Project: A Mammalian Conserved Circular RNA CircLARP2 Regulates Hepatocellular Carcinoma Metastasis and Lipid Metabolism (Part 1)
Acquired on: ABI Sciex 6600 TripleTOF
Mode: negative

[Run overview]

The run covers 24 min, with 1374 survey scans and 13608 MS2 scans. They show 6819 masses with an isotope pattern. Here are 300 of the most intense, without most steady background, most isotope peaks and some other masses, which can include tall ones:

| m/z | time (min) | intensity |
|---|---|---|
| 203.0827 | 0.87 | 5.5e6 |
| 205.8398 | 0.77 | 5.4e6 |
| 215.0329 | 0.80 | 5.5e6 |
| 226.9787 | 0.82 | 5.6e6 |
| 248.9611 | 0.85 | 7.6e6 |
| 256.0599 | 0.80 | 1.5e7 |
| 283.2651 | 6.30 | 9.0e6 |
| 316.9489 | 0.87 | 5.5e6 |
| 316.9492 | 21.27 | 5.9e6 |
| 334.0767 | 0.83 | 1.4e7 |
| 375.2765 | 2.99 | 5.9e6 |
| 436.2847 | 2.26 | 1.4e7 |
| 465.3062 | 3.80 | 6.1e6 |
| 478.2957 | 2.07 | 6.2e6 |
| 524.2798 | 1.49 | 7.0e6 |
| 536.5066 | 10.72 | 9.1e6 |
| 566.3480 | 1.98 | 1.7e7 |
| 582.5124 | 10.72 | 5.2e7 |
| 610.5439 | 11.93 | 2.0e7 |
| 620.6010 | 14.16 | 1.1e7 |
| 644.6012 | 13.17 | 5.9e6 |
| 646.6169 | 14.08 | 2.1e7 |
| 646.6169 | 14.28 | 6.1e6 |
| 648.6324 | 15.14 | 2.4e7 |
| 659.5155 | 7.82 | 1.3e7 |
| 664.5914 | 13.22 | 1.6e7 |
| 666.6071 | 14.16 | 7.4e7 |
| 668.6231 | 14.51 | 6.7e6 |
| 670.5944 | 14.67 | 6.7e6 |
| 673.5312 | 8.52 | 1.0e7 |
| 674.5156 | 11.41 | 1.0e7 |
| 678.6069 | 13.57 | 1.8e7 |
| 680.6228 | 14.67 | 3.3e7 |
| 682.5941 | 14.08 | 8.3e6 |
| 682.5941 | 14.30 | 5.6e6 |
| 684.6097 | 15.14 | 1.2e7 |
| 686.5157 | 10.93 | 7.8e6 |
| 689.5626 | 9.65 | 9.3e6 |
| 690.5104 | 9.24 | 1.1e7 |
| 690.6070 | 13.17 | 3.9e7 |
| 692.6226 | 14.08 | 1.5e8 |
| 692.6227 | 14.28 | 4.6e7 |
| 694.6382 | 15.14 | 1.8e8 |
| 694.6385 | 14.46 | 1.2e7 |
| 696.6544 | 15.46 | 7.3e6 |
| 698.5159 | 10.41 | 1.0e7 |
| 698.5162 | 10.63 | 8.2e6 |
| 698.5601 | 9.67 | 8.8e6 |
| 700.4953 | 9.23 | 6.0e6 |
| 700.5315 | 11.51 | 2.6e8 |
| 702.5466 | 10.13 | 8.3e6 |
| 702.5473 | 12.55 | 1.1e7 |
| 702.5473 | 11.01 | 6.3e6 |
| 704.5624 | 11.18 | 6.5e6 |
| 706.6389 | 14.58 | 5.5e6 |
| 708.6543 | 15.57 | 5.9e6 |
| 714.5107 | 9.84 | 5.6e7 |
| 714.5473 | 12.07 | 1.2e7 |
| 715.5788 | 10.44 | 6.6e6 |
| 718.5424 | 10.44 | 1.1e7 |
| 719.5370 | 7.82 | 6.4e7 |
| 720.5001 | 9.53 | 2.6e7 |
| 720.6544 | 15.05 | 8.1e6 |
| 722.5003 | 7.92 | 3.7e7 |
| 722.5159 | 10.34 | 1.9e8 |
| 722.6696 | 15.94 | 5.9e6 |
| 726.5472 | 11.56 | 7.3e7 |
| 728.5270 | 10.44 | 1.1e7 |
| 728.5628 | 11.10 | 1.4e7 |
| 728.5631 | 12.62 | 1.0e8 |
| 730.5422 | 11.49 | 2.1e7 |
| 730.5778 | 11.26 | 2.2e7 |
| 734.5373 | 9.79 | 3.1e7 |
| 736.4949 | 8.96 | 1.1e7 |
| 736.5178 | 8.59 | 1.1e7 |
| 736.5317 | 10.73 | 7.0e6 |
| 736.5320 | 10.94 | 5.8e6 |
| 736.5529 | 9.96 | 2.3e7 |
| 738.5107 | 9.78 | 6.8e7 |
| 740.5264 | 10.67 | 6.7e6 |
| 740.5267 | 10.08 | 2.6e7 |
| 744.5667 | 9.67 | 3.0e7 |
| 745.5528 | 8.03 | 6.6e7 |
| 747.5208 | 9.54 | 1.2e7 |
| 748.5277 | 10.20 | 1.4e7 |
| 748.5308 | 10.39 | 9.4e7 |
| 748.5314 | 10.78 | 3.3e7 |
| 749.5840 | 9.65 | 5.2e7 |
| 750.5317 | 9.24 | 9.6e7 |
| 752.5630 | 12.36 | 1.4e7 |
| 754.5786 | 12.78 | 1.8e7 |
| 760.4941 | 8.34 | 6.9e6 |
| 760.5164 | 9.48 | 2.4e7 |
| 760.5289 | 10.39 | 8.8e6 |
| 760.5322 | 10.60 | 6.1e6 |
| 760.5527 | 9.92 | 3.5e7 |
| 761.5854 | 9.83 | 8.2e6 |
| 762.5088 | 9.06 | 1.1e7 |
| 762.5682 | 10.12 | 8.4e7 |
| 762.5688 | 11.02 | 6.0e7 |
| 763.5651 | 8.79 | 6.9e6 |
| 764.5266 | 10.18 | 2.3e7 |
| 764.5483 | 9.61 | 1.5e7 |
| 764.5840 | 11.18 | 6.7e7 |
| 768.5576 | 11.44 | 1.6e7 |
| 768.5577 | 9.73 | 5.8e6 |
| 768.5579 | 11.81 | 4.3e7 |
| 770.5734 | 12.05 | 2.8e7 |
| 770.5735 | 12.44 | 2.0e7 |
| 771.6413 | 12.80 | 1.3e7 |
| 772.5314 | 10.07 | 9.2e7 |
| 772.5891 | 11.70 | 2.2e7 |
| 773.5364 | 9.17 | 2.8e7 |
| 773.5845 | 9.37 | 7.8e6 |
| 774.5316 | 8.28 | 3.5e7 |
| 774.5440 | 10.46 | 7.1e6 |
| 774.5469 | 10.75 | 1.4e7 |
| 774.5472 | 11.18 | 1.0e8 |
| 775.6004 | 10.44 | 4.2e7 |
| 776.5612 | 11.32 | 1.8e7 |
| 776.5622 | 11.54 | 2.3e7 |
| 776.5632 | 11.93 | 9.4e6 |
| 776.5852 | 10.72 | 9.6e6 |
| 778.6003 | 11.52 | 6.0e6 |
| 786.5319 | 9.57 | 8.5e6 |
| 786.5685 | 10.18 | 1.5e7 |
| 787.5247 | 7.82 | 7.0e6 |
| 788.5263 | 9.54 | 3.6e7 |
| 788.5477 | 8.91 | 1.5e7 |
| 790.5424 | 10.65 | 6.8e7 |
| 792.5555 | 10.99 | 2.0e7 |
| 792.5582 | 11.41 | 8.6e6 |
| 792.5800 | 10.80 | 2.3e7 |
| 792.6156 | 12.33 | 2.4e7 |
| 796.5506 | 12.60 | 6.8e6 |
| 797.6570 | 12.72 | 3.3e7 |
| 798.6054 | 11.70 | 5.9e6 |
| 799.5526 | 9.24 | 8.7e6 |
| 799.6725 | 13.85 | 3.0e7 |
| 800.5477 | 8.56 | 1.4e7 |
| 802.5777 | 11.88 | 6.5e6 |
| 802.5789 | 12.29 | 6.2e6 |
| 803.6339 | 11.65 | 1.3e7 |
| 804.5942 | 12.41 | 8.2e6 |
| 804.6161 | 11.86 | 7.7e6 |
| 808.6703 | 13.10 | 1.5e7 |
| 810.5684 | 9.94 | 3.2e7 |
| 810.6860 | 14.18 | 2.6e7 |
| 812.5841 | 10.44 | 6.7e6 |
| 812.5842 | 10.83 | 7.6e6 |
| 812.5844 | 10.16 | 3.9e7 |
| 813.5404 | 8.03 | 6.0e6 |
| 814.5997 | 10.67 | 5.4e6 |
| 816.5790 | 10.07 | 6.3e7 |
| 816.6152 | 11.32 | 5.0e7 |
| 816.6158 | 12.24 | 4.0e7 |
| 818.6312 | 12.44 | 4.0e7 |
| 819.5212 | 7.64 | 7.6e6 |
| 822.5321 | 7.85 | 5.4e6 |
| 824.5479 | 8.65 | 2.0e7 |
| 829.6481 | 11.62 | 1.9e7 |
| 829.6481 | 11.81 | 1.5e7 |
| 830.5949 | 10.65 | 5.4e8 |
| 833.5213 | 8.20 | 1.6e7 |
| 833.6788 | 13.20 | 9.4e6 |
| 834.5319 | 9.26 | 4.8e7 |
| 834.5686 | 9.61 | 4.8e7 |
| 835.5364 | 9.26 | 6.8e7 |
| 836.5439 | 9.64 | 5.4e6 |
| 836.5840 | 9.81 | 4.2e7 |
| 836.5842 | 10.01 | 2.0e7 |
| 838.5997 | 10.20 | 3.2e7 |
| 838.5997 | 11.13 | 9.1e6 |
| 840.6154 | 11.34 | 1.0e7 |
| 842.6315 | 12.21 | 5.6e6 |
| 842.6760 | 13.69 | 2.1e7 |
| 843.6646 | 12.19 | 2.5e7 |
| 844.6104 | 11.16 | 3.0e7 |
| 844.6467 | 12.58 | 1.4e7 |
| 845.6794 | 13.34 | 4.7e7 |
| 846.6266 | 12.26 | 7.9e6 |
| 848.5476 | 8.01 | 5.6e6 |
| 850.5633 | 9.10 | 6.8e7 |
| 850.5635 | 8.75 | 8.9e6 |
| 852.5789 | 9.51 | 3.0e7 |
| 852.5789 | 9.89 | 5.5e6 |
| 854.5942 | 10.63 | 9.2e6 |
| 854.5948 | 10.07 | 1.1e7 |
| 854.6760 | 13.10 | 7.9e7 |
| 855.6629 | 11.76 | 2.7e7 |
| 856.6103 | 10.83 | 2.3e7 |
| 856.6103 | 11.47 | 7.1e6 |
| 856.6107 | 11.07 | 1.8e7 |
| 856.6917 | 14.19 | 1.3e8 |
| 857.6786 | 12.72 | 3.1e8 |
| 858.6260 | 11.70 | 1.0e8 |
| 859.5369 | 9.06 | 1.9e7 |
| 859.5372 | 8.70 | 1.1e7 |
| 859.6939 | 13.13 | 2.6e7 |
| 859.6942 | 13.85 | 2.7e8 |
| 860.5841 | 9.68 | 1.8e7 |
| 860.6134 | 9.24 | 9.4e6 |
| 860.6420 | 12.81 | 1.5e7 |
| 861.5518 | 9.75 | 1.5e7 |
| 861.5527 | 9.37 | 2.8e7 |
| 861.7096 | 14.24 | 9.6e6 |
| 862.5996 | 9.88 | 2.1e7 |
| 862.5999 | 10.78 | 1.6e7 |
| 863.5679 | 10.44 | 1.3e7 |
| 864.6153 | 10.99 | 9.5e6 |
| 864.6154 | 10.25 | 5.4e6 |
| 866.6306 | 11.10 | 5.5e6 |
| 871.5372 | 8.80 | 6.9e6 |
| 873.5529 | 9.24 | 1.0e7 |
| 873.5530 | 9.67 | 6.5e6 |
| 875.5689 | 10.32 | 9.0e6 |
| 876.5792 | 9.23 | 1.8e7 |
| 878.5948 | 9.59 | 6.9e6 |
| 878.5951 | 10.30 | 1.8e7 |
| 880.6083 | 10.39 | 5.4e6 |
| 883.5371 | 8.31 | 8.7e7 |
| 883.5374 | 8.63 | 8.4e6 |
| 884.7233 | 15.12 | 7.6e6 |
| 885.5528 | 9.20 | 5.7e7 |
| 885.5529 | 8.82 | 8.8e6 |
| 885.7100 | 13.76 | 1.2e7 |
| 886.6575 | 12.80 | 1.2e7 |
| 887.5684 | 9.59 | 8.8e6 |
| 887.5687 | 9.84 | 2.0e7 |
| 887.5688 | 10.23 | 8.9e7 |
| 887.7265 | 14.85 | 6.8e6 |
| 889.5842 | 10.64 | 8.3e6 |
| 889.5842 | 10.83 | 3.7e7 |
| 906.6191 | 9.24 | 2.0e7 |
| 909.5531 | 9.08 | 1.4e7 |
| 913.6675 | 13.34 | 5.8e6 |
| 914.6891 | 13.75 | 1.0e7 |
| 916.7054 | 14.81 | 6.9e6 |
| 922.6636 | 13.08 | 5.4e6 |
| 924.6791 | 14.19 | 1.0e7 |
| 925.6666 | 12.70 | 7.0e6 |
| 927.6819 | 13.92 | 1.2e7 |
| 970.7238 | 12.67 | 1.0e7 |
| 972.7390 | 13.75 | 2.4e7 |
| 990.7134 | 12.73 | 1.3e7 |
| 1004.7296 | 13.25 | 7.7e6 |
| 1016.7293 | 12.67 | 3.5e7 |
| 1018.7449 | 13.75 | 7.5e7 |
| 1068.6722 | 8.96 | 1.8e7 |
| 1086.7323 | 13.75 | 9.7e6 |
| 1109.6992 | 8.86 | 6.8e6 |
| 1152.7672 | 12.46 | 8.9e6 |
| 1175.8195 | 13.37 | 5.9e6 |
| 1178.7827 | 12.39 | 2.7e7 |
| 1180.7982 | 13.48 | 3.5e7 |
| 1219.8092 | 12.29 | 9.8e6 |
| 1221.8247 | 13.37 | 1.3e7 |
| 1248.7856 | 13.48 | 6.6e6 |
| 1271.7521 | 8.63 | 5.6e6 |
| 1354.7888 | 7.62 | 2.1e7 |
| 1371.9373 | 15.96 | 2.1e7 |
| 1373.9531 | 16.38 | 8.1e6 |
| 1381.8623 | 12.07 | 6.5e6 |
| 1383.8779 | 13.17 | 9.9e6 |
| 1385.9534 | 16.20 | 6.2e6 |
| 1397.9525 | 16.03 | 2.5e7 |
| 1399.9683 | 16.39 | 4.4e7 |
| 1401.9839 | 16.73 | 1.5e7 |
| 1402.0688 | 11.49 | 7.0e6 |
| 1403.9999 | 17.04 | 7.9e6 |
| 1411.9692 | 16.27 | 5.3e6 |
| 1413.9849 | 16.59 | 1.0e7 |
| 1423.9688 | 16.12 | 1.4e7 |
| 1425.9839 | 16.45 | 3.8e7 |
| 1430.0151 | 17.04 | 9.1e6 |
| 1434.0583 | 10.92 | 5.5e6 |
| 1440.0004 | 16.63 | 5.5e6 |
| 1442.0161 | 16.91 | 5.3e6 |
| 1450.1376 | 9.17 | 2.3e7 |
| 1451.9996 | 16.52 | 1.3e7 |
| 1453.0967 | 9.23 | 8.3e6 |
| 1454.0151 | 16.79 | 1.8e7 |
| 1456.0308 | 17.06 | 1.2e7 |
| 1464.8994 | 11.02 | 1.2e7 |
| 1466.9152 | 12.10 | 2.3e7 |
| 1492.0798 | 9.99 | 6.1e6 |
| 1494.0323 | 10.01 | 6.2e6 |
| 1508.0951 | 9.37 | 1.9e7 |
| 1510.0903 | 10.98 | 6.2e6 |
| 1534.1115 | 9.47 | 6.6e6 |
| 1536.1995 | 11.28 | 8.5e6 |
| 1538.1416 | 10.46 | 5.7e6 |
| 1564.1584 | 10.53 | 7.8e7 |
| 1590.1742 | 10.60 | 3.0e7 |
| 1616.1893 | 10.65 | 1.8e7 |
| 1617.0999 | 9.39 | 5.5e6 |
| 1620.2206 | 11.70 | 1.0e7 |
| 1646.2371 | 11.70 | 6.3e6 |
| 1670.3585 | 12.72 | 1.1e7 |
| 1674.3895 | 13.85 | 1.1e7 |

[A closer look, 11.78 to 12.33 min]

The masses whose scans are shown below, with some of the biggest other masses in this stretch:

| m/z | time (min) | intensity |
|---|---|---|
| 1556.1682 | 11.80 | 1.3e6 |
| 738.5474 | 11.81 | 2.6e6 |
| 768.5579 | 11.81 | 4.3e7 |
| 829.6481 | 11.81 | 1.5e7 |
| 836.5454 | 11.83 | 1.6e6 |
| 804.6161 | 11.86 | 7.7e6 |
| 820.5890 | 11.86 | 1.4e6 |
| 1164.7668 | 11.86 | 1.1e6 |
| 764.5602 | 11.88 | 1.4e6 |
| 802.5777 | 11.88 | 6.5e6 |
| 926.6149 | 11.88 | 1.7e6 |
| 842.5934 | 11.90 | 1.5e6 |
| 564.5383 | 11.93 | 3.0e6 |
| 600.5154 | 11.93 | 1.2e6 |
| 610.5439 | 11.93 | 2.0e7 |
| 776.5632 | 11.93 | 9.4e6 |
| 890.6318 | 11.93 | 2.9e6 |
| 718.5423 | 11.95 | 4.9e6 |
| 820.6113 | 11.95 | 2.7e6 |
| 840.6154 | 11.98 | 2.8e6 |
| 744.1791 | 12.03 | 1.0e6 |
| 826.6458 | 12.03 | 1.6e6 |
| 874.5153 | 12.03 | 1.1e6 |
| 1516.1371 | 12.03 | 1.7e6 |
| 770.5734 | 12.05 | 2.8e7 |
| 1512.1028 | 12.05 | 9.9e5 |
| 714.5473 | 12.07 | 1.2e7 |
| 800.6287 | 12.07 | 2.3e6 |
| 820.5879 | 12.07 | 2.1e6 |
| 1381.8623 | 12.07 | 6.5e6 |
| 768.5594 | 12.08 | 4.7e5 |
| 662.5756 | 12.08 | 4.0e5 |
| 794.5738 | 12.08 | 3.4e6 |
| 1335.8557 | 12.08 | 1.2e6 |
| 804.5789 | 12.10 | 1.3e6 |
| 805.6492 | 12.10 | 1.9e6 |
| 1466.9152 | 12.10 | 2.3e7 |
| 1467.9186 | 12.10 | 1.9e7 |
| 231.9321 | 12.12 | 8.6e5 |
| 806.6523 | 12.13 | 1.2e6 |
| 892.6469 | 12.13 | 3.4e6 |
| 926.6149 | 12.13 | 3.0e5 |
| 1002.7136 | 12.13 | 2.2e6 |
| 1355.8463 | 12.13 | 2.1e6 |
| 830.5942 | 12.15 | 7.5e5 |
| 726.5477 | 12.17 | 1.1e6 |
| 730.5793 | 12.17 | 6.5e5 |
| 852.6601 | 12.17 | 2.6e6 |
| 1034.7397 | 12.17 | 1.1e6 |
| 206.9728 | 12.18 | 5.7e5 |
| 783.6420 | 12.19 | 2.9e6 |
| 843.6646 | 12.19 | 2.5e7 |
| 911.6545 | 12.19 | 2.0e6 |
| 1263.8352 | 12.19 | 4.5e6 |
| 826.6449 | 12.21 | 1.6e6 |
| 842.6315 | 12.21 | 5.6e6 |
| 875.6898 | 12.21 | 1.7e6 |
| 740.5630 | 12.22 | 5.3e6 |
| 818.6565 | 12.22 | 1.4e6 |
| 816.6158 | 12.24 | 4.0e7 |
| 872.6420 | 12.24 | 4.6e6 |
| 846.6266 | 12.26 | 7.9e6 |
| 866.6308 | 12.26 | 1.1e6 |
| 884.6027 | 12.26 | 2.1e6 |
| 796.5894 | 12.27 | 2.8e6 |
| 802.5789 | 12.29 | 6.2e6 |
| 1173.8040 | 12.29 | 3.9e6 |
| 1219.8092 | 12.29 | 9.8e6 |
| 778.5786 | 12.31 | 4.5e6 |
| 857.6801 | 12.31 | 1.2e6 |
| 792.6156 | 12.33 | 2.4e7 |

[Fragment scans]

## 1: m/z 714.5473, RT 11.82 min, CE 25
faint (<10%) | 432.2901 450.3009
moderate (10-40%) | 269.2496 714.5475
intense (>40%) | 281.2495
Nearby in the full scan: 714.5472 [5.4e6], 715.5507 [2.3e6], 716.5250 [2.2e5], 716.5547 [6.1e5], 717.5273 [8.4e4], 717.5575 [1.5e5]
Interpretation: Ion C40H77NO7P-, likely [M-H]- of C40H78NO7P; structure open. (p = 0.99). Likely class: Glycerophospholipids.
Peaks: 714.5475 C40H77NO7P- (precursor) | 450.3009 C22H45NO6P- | 281.2495 C18H33O2- | 269.2496 C17H33O2-

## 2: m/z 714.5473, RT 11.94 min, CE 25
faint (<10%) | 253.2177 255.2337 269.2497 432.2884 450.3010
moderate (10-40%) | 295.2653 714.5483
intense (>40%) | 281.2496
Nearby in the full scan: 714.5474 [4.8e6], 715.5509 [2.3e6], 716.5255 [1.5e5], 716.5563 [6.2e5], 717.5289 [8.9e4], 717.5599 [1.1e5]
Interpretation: Composition C40H77NO7P-; not identified further. (p = 1.00). Likely class: Glycerophospholipids.
Peaks: 714.5483 C40H77NO7P- (precursor) | 450.3010 C22H45NO6P- | 295.2653 C19H35O2- | 281.2496 C18H33O2- | 255.2337 C16H31O2- | 253.2177 C16H29O2-

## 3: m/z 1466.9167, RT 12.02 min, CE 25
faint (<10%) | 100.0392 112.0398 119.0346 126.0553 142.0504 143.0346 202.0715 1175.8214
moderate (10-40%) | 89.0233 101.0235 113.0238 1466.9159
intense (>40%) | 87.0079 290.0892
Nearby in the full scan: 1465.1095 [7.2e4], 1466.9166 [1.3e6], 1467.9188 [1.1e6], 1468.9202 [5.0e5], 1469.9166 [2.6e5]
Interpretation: Tentatively GM2 d20:1/22:0, CCCCCCCCCCCCCCCC=CC(O)C(COC1OC(CO)C(OC2OC(CO)C(OC3OC(CO)C(O)C(O)C3NC(C)=O)C(OC3(C(=O)O)CC(O)C(NC(C)=O)C(C(O)C(O)CO)O3)C2O)C(O)C1O)NC(=O)CCCCCCCCCCCCCCCCCCCCC or a related isomer (C73H133N3O26, [M-H]-). (p = 0.52). Likely class: Sphingolipids.
Peaks: 1466.9159 C73H132N3O26- (precursor) | 290.0892 C11H16NO8- | 143.0346 C6H7O4- | 119.0346 C4H7O4- | 113.0238 C3H3N3O2-• | 112.0398 C5H6NO2-

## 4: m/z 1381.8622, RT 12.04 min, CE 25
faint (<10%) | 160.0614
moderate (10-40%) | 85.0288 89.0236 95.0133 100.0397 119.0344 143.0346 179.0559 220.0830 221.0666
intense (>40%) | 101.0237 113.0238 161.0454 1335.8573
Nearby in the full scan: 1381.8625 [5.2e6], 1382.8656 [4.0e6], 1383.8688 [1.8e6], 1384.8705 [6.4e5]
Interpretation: Composition C69H125N2O25-; not identified further. (p = 0.95). Likely class: Sphingolipids.
Peaks: 1335.8573 C68H123N2O23- (CH2O2 lost) | 221.0666 C8H13O7- | 220.0830 C8H14NO6- | 179.0559 C6H11O6- | 161.0454 C6H9O5- | 160.0614 C6H10NO4- | 143.0346 C6H7O4- | 119.0344 C4H7O4- | 113.0238 C5H5O3- | 100.0397 C4H6NO2- | 95.0133 C5H3O2- | 85.0288 C4H5O2-

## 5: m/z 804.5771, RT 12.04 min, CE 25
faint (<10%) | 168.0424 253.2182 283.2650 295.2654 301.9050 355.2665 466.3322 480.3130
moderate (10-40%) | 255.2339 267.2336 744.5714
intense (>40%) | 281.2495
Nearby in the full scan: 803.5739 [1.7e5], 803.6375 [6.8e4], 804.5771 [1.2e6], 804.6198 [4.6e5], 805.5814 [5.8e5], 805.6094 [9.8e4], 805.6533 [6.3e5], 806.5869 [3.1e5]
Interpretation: Composition C43H83NO10P-; not identified further. (p = 0.99). Likely class: Glycerophospholipids.
Peaks: 281.2495 C18H33O2- | 267.2336 C17H31O2- | 255.2339 C16H31O2-

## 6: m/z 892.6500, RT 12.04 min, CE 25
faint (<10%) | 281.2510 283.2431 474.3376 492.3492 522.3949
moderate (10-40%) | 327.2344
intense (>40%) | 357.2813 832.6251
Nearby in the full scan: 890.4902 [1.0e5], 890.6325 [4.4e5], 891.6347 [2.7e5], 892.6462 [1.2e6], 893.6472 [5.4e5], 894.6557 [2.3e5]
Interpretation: Ion C51H91NO9P-, likely [M+HCOO]- of C50H90NO7P; structure open. (p = 0.96). Likely class: Glycerophospholipids.
Peaks: 832.6251 C49H87NO7P- (C2H4O2 lost) | 522.3949 C27H57NO6P- | 357.2813 C24H37O2- | 327.2344 C22H31O2- | 283.2431 C21H31-

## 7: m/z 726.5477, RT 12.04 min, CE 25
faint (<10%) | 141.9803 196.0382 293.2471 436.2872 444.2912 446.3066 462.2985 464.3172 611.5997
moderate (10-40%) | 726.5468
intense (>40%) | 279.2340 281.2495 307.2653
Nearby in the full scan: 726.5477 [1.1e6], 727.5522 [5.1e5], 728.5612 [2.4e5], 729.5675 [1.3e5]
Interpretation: Ion C41H77NO7P-, likely [M-H]- of C41H78NO7P; structure open. (p = 0.99). Likely class: Glycerophospholipids.
Peaks: 726.5468 C41H77NO7P- (precursor) | 464.3172 C23H47NO6P- | 307.2653 C20H35O2- | 281.2495 C18H33O2- | 279.2340 C18H31O2-

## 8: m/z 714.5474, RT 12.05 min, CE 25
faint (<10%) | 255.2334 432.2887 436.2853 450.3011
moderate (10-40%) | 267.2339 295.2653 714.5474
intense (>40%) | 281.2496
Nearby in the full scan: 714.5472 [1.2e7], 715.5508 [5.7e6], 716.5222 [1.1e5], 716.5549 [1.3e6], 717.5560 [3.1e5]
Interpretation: Composition C40H77NO7P-; not identified further. (p = 1.00). Likely class: Glycerophospholipids.
Peaks: 714.5474 C40H77NO7P- (precursor) | 450.3011 C22H45NO6P- | 295.2653 C19H35O2- | 281.2496 C18H33O2- | 267.2339 C17H31O2- | 255.2334 C16H31O2-

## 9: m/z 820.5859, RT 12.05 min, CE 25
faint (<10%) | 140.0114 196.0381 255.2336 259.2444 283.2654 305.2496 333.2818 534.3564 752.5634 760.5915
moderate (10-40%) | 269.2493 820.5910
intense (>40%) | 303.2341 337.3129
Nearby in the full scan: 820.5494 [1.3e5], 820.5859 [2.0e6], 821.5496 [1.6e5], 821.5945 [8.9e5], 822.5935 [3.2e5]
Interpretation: Ion C47H83NO8P-, likely [M-H]- of C47H84NO8P; structure open. (p = 0.99). Likely class: Glycerophospholipids.
Peaks: 820.5910 C47H83NO8P- (precursor) | 337.3129 C22H41O2- | 333.2818 C22H37O2- | 305.2496 C20H33O2- | 303.2341 C20H31O2- | 283.2654 C18H35O2- | 269.2493 C17H33O2- | 259.2444 C19H31- | 255.2336 C16H31O2- | 140.0114 C2H7NO4P-

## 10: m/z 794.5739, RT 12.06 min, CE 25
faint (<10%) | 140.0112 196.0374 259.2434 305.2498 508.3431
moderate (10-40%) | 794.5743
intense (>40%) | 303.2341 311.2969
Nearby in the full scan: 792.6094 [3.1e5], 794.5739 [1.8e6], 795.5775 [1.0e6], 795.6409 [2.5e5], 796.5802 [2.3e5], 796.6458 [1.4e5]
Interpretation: PE 20:0_20:4, C45H82NO8P, [M-H]-; phosphatidylethanolamine by its class-specific fragments.
Peaks: 794.5743 C45H81NO8P- (precursor) | 508.3431 C25H51NO7P- | 311.2969 C20H39O2- | 303.2341 C20H31O2- | 259.2434 C19H31-

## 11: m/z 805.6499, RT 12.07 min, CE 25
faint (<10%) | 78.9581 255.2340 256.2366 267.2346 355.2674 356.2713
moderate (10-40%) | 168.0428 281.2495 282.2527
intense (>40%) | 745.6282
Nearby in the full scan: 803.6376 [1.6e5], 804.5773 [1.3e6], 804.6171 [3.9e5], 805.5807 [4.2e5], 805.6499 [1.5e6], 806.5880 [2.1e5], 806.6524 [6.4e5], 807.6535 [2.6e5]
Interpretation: Lipid: SM 38:0;O2 (C43H89N2O6P, [M+HCOO]-).
Peaks: 281.2495 C18H33O2- | 255.2340 C16H31O2- | 168.0428 C4H11NO4P-

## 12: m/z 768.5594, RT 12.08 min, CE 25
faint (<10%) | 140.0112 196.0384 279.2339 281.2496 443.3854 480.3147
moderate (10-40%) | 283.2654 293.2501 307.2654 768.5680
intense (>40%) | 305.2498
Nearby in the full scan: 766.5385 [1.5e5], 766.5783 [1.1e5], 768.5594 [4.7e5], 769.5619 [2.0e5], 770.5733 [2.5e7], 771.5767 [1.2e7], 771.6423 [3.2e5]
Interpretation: PE 18:0_20:3, C43H80NO8P, [M-H]-; phosphatidylethanolamine by its class-specific fragments.
Peaks: 307.2654 C20H35O2- | 305.2498 C20H33O2- | 293.2501 C19H33O2- | 283.2654 C18H35O2- | 281.2496 C18H33O2- | 279.2339 C18H31O2- | 196.0384 C5H11NO5P-

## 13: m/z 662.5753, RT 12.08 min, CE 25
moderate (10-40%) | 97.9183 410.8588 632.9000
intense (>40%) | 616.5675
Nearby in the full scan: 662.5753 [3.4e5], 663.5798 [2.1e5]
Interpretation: Composition C41H76NO5-; not identified further. (p = 0.90). Likely class: Sphingolipids.
Peaks: 616.5675 C40H74NO3- (CH2O2 lost)

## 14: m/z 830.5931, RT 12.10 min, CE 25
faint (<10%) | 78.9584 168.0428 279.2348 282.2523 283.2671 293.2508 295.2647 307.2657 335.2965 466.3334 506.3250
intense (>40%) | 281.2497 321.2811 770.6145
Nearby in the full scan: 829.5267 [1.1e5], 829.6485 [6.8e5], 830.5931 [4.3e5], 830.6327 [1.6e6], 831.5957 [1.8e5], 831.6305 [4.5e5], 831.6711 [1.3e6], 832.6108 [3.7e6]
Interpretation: Tentative composition C45H85NO10P-. (p = 0.74) The spectrum may be mixed.
Peaks: 321.2811 C21H37O2- | 307.2657 C20H35O2- | 281.2497 C18H33O2- | 279.2348 C18H31O2- | 168.0428 C4H11NO4P-

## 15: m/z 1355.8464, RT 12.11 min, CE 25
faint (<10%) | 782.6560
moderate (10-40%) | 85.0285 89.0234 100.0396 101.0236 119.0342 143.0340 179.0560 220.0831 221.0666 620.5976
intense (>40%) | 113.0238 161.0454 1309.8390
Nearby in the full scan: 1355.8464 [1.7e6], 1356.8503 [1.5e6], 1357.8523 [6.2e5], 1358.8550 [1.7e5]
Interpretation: Composition C67H123N2O25-; not identified further. (p = 0.96). Likely class: Sphingolipids.
Peaks: 1309.8390 C66H121N2O23- (CH2O2 lost) | 221.0666 C8H13O7- | 220.0831 C8H14NO6- | 179.0560 C6H11O6- | 161.0454 C6H9O5- | 113.0238 C5H5O3-

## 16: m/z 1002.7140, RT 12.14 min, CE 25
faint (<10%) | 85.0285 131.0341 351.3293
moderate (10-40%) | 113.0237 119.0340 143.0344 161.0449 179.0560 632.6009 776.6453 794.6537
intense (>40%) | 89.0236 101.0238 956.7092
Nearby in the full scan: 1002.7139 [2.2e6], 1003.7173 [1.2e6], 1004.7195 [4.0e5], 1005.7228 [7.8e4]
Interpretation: Composition C54H100NO15-; not identified further. (p = 0.97). Likely class: Sphingolipids.
Peaks: 956.7092 C53H98NO13- (CH2O2 lost) | 794.6537 C47H88NO8- | 776.6453 C47H86NO7- | 632.6009 C41H78NO3- | 179.0560 C6H11O6- | 101.0238 C4H5O3-

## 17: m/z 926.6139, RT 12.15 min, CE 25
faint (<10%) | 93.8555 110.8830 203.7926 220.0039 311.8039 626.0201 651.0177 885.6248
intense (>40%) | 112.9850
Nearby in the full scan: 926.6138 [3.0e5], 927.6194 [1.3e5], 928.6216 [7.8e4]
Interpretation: Tentative composition C48H90NNaO12P-. This ion alone may not settle the call.

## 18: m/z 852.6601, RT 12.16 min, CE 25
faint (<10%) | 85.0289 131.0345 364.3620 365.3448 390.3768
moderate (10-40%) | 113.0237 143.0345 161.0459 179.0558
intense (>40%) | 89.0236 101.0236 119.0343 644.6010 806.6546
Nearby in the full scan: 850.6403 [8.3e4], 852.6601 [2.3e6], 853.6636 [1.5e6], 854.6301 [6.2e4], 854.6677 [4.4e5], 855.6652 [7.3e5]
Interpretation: Composition C49H90NO10-; not identified further. (p = 0.99). Likely class: Sphingolipids.
Peaks: 806.6546 C48H88NO8- (CH2O2 lost) | 644.6010 C42H78NO3- | 179.0558 C6H11O6- | 161.0459 C6H9O5- | 143.0345 C6H7O4- | 131.0345 C5H7O4- | 85.0289 C4H5O2-

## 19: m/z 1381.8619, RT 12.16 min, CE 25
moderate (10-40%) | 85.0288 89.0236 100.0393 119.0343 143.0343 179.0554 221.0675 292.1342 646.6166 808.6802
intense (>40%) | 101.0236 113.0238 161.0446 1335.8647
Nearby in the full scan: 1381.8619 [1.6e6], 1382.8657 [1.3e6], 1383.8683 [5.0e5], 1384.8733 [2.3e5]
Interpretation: Tentative composition C69H125N2O25-. This ion alone may not settle the call.

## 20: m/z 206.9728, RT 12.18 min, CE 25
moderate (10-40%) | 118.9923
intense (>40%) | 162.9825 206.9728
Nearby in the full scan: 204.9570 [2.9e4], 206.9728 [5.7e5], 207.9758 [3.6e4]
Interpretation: Reads as inorganic or metal-containing ion. (p = 0.80)

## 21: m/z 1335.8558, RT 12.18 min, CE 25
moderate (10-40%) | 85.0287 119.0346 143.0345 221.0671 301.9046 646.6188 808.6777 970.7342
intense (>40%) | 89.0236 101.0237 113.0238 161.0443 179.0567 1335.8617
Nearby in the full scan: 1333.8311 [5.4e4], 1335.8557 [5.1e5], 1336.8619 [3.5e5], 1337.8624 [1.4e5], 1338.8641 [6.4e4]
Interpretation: Elutes with scan 4, whose fragments include this mass, so it may be a piece formed before the scan. Without that clue: Tentative composition C68H123N2O23-.

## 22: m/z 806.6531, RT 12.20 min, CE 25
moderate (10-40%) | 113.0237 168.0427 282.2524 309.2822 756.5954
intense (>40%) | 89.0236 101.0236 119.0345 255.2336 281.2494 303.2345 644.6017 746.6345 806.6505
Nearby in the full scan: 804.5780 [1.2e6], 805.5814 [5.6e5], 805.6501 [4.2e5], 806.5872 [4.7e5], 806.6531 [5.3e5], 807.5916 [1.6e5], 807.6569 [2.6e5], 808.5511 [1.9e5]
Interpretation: Composition C48H88NO8-; not identified further. (p = 0.92).
Peaks: 806.6505 C48H88NO8- (precursor) | 756.5954 C47H80O7-• | 746.6345 C46H84NO6- (C2H4O2 lost) | 644.6017 C42H78NO3- (C6H10O5 lost) | 303.2345 C20H31O2- | 281.2494 C18H33O2- | 255.2336 C16H31O2- | 168.0427 C8H8O4-• | 119.0345 C4H7O4-

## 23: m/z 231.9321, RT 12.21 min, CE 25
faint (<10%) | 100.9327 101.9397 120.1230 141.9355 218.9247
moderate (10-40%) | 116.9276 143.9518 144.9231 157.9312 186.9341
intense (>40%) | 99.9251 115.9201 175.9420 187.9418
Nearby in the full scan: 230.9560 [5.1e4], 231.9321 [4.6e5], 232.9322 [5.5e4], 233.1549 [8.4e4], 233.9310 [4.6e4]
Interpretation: Reads as inorganic or metal-containing ion. (p = 0.80)

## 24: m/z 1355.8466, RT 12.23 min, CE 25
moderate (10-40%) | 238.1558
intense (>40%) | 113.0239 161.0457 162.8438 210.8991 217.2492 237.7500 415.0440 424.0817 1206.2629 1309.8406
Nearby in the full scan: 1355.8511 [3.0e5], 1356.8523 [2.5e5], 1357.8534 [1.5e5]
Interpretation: Tentative composition C67H123N2O25-. (p = 0.59).
Peaks: 1309.8406 C66H121N2O23- (CH2O2 lost) | 424.0817 C22H16O9-• | 161.0457 C6H9O5- | 113.0239 C5H5O3-

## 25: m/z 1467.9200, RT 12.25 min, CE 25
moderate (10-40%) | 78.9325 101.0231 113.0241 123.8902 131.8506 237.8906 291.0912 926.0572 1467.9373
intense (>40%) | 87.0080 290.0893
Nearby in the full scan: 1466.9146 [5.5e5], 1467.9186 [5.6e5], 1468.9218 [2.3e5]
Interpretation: Tentatively GM2 d20:1/22:0, CCCCCCCCCCCCCCCC=CC(O)C(COC1OC(CO)C(OC2OC(CO)C(OC3OC(CO)C(O)C(O)C3NC(C)=O)C(OC3(C(=O)O)CC(O)C(NC(C)=O)C(C(O)C(O)CO)O3)C2O)C(O)C1O)NC(=O)CCCCCCCCCCCCCCCCCCCCC or a related isomer (C73H133N3O26, [M-H]-). (p = 0.51) Likely class: Sphingolipids. The selected precursor is its M+1 isotope peak.

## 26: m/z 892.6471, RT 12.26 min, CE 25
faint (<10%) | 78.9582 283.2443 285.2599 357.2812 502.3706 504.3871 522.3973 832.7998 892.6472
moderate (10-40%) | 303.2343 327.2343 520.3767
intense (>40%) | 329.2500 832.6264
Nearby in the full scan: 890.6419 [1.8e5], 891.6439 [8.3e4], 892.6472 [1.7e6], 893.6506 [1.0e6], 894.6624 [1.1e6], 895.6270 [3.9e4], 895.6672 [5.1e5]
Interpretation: A weak lead: PC O-42:6, C50H90NO7P, [M+HCOO]-. (p = 0.57).
Peaks: 892.6472 C51H91NO9P- (precursor) | 832.6264 C49H87NO7P- (C2H4O2 lost) | 522.3973 C34H52NO3- | 357.2812 C24H37O2- | 329.2500 C22H33O2- | 327.2343 C22H31O2- | 303.2343 C20H31O2- | 285.2599 C21H33- | 283.2443 C21H31-

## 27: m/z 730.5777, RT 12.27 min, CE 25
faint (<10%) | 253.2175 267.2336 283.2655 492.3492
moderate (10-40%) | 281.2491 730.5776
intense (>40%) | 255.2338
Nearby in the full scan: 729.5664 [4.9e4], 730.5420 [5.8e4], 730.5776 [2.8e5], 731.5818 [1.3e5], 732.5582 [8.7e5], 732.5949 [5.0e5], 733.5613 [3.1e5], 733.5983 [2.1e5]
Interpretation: Ion C41H81NO7P-, likely [M-H]- of C41H82NO7P; structure open. (p = 0.93). Likely class: Glycerophospholipids.
Peaks: 730.5776 C41H81NO7P- (precursor) | 283.2655 C18H35O2- | 281.2491 C18H33O2- | 255.2338 C16H31O2-

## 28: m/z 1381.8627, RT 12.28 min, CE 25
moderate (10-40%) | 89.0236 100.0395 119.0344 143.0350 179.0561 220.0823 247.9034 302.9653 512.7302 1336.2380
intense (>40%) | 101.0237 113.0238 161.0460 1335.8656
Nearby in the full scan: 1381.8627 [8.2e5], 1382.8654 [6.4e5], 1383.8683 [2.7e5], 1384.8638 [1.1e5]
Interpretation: Composition C69H125N2O25-; not identified further.

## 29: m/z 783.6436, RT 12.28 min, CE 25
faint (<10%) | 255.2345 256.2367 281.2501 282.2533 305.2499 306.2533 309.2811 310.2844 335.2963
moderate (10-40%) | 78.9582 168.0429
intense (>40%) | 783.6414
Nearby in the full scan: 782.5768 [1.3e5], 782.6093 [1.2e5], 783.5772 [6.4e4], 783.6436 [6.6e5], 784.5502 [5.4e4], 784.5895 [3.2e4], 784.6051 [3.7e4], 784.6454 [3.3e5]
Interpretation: Likely the lipid SM 40:2;O2 (C45H89N2O6P, [M-H]-). (p = 0.87).
Peaks: 783.6414 C45H88N2O6P- (precursor) | 309.2811 C20H37O2- | 305.2499 C20H33O2- | 281.2501 C18H33O2- | 255.2345 C16H31O2- | 168.0429 C4H11NO4P-

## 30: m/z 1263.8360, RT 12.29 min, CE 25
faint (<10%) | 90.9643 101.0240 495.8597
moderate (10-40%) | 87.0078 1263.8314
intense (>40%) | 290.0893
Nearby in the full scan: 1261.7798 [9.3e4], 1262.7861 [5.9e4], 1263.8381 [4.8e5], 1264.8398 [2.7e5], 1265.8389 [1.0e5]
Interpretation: Ion C65H119N2O21-, likely [M-H]- of C65H120N2O21; structure open. (p = 0.85). Likely class: Sphingolipids.
Peaks: 1263.8314 C65H119N2O21- (precursor) | 290.0893 C11H16NO8- | 101.0240 C4H5O3-
Possible structures for C65H120N2O21 [M-H]- (probability): GM3 d18:1/24:0, CCCCCCCCCCCCCC=CC(O)C(COC1OC(CO)C(OC2OC(CO)C(O)C(OC3(C(=O)O)CC(O)C(NC(C)=O)C(C(O)C(O)CO)O3)C2O)C(O)C1O)NC(=O)CCCCCCCCCCCCCCCCCCCCCCC, p=0.11 | GM3 d20:1/22:0, CCCCCCCCCCCCCCCC=CC(O)C(COC1OC(CO)C(OC2OC(CO)C(O)C(OC3(C(=O)O)CC(O)C(NC(C)=O)C(C(O)C(O)CO)O3)C2O)C(O)C1O)NC(=O)CCCCCCCCCCCCCCCCCCCCC, p=0.09 | none of these, p=0.80

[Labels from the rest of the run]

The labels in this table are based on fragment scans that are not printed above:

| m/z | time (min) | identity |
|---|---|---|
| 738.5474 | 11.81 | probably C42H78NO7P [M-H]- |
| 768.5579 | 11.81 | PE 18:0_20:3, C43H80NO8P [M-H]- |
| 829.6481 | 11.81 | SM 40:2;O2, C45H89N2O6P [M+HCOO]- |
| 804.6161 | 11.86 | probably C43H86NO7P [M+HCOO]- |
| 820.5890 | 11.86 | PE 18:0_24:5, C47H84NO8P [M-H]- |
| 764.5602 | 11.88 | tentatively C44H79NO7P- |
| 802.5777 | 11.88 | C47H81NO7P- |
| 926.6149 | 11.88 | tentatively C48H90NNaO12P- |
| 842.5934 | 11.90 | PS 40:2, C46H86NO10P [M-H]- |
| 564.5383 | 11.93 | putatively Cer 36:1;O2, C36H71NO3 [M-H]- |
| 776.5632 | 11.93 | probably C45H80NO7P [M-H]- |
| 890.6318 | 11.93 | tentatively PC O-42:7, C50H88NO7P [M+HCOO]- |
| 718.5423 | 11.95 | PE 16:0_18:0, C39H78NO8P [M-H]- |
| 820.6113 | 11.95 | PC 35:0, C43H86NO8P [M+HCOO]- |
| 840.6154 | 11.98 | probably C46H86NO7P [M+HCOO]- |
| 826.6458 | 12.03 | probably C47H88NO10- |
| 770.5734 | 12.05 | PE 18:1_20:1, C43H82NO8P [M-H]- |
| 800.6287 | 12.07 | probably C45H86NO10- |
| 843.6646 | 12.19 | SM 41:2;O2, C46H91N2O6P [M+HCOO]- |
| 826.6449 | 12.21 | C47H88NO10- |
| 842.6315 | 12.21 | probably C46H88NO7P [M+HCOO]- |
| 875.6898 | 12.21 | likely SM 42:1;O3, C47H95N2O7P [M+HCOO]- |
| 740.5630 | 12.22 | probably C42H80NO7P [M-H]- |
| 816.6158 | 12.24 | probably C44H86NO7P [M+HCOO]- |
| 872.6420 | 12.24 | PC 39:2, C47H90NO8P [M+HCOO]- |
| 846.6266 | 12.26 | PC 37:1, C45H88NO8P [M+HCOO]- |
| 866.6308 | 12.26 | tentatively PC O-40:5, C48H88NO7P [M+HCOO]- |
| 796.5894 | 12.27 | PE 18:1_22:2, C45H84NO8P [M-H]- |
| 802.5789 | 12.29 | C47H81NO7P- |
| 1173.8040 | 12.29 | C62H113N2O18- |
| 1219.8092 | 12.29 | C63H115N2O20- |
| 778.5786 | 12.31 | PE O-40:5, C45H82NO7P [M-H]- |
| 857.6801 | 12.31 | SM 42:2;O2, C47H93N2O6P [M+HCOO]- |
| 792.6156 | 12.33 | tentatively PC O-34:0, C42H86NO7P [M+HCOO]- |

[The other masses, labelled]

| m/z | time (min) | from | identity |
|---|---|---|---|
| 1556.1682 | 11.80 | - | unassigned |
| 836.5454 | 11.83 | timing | probably [M-H+HCOONa]- of the molecule that gives 768.5579 (PE 18:0_20:3) |
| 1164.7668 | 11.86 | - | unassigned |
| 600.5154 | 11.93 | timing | probably [M+Cl]- of the molecule that gives 564.5383 (putatively Cer 36:1;O2) |
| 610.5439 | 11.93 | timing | probably [M+HCOO]- of the molecule that gives 564.5383 (putatively Cer 36:1;O2) |
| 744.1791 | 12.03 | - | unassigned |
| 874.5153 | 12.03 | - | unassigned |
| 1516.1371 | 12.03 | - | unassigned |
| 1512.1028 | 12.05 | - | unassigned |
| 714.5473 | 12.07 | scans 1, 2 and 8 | probably C40H78NO7P [M-H]- |
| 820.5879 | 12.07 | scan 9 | probably C47H84NO8P [M-H]- |
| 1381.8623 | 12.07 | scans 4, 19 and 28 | C69H125N2O25- |
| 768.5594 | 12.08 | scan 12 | PE 18:0_20:3, C43H80NO8P [M-H]- |
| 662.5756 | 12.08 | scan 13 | C41H76NO5- |
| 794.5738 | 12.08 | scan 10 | PE 20:0_20:4, C45H82NO8P [M-H]- |
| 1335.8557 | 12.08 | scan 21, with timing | C68H123N2O23-, probably an in-source fragment of the molecule that gives 1381.8623 (C69H125N2O25-) |
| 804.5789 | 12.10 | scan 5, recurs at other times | C43H83NO10P- (perhaps background, or a peak's tail) |
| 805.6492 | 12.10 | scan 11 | SM 38:0;O2, C43H89N2O6P [M+HCOO]- |
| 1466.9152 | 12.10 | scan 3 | tentatively GM2 d20:1/22:0 or an isomer, C73H133N3O26 [M-H]- |
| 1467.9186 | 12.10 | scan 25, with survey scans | probably an isotope peak of 1466.9152 |
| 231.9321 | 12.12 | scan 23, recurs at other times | probably an inorganic or metal-containing ion (perhaps background, or a peak's tail) |
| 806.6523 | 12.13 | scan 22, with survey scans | probably an isotope peak of 805.6492, and not the ion that its scan alone suggests |
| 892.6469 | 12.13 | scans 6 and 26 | tentatively PC O-42:6, C50H90NO7P [M+HCOO]- |
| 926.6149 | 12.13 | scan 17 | tentatively C48H90NNaO12P- |
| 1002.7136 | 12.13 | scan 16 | C54H100NO15- |
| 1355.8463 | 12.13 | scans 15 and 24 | C67H123N2O25- |
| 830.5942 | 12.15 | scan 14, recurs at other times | tentatively C45H85NO10P- (the spectrum may be mixed) (perhaps background, or a peak's tail) |
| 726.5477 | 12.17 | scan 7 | probably C41H78NO7P [M-H]- |
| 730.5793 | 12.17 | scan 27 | probably C41H82NO7P [M-H]- |
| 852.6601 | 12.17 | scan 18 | C49H90NO10- |
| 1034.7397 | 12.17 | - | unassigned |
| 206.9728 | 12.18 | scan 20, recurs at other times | probably an inorganic or metal-containing ion (perhaps background, or a peak's tail) |
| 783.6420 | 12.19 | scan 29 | likely SM 40:2;O2, C45H89N2O6P [M-H]- |
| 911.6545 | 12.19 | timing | probably [M+HCOO+HCOONa]- of the molecule that gives 843.6646 (SM 41:2;O2) |
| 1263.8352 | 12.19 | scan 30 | probably C65H120N2O21 [M-H]- |
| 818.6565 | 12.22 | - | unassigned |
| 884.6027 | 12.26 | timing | probably [M+HCOO+HCOONa]- of the molecule that gives 816.6158 (C44H86NO7P) |

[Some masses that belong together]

- At 11.81 min, 2 masses probably come from one molecule, PE 18:0_20:3 (C43H80NO8P): 768.5579 [M-H]- and 836.5454 [M-H+HCOONa]-.
- At 11.93 min, 3 masses probably come from one molecule, putatively Cer 36:1;O2 (C36H71NO3): 564.5383 [M-H]-, 610.5439 [M+HCOO]- and 600.5154 [M+Cl]-.
- At 12.19 min, 2 masses probably come from one molecule, SM 41:2;O2 (C46H91N2O6P): 843.6646 [M+HCOO]- and 911.6545 [M+HCOO+HCOONa]-.
- At 12.24 min, 2 masses probably come from one molecule, C44H86NO7P: 816.6158 [M+HCOO]- and 884.6027 [M+HCOO+HCOONa]-.